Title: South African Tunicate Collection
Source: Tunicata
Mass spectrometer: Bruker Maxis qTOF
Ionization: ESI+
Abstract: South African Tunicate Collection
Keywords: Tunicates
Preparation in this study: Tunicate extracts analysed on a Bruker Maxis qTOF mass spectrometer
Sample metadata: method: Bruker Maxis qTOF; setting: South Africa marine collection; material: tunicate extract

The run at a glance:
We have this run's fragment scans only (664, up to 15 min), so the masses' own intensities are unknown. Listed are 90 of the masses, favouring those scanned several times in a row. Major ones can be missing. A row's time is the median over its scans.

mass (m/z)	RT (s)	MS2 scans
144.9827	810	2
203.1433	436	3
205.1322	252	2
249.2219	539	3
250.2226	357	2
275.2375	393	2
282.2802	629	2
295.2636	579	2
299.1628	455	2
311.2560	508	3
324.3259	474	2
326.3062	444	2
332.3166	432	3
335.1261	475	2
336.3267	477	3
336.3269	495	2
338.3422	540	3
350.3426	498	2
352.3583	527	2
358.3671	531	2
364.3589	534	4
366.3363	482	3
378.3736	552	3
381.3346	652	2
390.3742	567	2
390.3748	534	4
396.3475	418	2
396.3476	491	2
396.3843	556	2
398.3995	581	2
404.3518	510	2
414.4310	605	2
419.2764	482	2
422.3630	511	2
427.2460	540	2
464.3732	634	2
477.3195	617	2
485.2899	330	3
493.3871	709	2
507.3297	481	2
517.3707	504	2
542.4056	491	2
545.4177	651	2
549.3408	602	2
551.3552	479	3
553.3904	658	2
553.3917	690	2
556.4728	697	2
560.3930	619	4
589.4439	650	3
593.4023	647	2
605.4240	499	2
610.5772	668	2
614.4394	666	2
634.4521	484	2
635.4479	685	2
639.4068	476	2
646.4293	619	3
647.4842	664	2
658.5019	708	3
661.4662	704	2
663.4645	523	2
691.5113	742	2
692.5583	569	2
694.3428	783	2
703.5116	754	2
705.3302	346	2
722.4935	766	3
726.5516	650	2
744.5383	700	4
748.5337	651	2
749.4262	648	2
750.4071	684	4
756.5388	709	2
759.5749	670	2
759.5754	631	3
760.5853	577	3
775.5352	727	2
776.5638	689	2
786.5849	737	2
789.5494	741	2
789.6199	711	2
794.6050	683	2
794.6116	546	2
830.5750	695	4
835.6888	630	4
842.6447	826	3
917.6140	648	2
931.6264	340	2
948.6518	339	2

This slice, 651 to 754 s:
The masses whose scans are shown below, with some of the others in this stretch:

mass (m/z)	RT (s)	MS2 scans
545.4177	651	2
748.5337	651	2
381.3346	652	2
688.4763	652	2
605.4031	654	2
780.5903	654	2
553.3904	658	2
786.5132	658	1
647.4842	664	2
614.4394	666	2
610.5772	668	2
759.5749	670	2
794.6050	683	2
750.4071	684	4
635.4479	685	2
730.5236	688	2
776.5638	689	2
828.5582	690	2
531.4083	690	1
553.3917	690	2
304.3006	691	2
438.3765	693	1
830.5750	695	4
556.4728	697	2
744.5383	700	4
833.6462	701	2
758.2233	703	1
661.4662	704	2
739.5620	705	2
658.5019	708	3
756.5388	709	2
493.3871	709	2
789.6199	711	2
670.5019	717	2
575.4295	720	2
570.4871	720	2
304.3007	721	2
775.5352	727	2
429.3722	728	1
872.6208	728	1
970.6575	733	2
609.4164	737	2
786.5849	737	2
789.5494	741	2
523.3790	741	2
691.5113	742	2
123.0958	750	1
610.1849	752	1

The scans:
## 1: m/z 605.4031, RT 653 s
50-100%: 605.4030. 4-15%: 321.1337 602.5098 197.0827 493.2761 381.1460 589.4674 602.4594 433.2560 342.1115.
Tentative composition C33H58NaO8+. This scan alone may not settle the call.

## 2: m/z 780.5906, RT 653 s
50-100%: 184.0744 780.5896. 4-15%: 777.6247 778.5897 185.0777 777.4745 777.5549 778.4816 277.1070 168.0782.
Composition C45H83NO7P+; not identified further. Confidence 0.98. Class: Glycerophospholipids.
Annotated peaks:
168.0782 = C5H15NO3P+
184.0744 = C5H15NO4P+
780.5896 = C45H83NO7P+ (precursor)

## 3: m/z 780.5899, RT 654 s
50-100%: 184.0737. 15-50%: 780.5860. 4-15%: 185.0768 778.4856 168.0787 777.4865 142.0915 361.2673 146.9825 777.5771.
Likely formula C45H82NO7P ([M+H]+, ion C45H83NO7P+). Confidence 0.90. Class: Glycerophospholipids.
Annotated peaks:
168.0787 = C5H15NO3P+
184.0737 = C5H15NO4P+
780.5860 = C45H83NO7P+ (precursor)

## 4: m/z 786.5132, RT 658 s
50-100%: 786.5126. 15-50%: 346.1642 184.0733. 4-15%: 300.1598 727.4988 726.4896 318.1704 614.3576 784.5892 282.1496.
Mass differences fit C2H4O2 to 726.4896.

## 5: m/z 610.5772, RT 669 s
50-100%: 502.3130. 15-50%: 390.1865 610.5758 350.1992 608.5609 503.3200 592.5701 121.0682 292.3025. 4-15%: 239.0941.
Tentative composition C38H76NO4+. Much of the strong signal is not assigned to this ion.

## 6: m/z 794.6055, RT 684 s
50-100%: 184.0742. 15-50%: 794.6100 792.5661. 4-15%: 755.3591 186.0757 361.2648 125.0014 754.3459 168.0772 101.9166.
ether phosphatidylcholine; PC O-38:5; C46H84NO7P; [M+H]+. Sum composition; the individual chains are not resolved.
Annotated peaks:
125.0014 = C2H6O4P+
184.0742 = C5H15NO4P+
186.0757 = C8H12NO4+
794.6100 = C46H85NO7P+ (precursor)

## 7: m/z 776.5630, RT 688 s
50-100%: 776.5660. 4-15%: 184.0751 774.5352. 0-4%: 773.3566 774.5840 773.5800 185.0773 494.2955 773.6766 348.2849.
Formula only (level 4): ion C45H79NO7P+; adduct uncertain.

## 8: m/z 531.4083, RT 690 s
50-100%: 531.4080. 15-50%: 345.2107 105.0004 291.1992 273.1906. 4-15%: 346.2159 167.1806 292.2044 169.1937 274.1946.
[M+H]+ of C30H58O5S; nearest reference CCCCCCCCCCCCOC(=O)CCSCCC(=O)OCCCCCCC(O)CCCCC, or a close isomer. Chain isomers are possible. (Carboxylic acids and derivatives).
Annotated peaks:
105.0004 = C3H5O2S+
167.1806 = C12H23+
273.1906 = C15H29O2S+
291.1992 = C15H31O3S+
345.2107 = C18H33O4S+
531.4080 = C30H59O5S+ (precursor)

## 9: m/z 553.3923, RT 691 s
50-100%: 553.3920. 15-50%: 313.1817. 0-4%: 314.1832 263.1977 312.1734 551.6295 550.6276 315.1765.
Appears at about the same time as scan 8, and together they fit one molecule, C30H58O5S, as [M+H]+ there and [M+Na]+ here. That would make the ion C30H58NaO5S+.
Annotated peaks:
263.1977 = C15H28NaO2+
553.3920 = C30H58NaO5S+ (precursor)
Structure candidates for C30H58O5S [M+Na]+, most likely first:
Didodecyl 3,3'-sulphinylbispropionate, CCCCCCCCCCCCOC(=O)CC[S+]([O-])CCC(=O)OCCCCCCCCCCCC, p=0.37
none of these, p=0.63

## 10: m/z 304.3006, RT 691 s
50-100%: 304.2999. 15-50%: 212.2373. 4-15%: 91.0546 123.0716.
Composition C21H38N+; not identified further. Confidence 1.00. Class: Benzene and substituted derivatives.
Annotated peaks:
91.0546 = C7H7+
212.2373 = C14H30N+ (loss of C7H8)
304.2999 = C21H38N+ (precursor)

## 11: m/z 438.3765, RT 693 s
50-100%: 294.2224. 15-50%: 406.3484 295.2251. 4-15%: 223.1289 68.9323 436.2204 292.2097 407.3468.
Candidate ion formulas, none certain: C30H48NO+, score 0.08.

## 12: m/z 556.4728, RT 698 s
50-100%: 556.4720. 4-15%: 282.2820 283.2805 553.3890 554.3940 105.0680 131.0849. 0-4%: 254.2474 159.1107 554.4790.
Tentative composition C36H62NO3+.

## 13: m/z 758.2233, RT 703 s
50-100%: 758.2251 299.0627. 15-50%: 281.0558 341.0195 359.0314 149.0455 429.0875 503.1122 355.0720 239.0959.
Likely siloxane background ion. Confidence 0.95.

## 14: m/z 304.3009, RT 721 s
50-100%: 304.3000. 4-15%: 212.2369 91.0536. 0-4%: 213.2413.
[M]+ of C21H38N: Benzododecinium, CCCCCCCCCCCC[N+](C)(C)Cc1ccccc1, or an isomer much like it. Confidence 0.97. Class: Benzene and substituted derivatives.
Annotated peaks:
91.0536 = C7H7+
212.2369 = C14H30N+ (loss of C7H8)
304.3000 = C21H38N+ (precursor)

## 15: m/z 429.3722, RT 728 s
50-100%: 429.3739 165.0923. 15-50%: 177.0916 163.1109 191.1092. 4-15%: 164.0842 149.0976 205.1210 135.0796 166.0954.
Composition C29H49O2+; not identified further. Confidence 0.97. Class: Prenol lipids.
Annotated peaks:
135.0796 = C9H11O+
149.0976 = C10H13O+
163.1109 = C11H15O+
165.0923 = C10H13O2+
177.0916 = C11H13O2+
205.1210 = C13H17O2+
429.3739 = C29H49O2+ (precursor)

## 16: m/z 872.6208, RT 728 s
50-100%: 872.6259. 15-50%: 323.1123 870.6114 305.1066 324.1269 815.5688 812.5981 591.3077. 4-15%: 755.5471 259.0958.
Mass differences fit C2H4O2 to 812.5981.

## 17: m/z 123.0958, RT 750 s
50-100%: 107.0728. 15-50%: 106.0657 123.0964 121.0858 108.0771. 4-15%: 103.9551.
Not annotated.

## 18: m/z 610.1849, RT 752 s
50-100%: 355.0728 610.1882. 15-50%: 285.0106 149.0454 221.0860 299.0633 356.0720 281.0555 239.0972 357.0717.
Likely siloxane background ion. This scan alone may not settle the call. Confidence 0.91.

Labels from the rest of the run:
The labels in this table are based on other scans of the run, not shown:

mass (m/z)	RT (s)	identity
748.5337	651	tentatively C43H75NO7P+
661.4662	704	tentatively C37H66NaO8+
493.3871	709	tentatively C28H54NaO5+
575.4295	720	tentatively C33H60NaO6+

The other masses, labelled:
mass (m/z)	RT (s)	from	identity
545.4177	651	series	likely an ethoxylated polymer, one of a series with steps of C2H4O
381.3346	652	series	likely an ethoxylated polymer, one of a series with steps of C2H4O
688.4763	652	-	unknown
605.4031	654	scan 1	tentatively C33H58NaO8+
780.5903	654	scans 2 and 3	probably C45H82NO7P [M+H]+
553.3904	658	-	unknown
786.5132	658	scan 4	unknown
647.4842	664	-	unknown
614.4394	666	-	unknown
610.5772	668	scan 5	tentatively C38H76NO4+ (the spectrum may be mixed)
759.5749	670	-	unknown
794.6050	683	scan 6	PC O-38:5, C46H84NO7P [M+H]+
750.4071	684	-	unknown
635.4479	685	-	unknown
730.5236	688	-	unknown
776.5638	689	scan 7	C45H79NO7P+
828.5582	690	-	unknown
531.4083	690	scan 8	tentatively CCCCCCCCCCCCOC(=O)CCSCCC(=O)OCCCCCCC(O)CCCCC or an isomer, C30H58O5S [M+H]+, usually a lab contaminant
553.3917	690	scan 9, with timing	probably [M+Na]+ of the molecule that gives 531.4083 (tentatively CCCCCCCCCCCCOC(=O)CCSCCC(=O)OCCCCCCC(O)CCCCC or an isomer), usually a lab contaminant
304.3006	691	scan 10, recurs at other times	C21H38N+ (perhaps background, or a peak's tail)
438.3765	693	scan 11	unknown
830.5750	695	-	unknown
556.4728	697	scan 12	tentatively C36H62NO3+
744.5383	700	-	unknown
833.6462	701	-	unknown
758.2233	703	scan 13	probably a siloxane background ion
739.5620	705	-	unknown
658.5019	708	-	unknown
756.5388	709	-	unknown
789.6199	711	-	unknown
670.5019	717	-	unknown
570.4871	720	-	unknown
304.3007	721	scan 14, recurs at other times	Benzododecinium or an isomer, C21H38N [M]+, usually a lab contaminant (perhaps background, or a peak's tail)
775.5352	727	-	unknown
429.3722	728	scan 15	C29H49O2+
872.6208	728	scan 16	unknown
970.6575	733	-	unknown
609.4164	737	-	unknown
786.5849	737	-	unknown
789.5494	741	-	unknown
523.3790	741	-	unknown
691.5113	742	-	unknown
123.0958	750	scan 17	unknown
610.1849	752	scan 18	probably a siloxane background ion

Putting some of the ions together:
- At 690 s, 2 masses probably come from one molecule, tentatively CCCCCCCCCCCCOC(=O)CCSCCC(=O)OCCCCCCC(O)CCCCC or an isomer (C30H58O5S), usually a lab contaminant: 531.4083 [M+H]+ and 553.3917 [M+Na]+.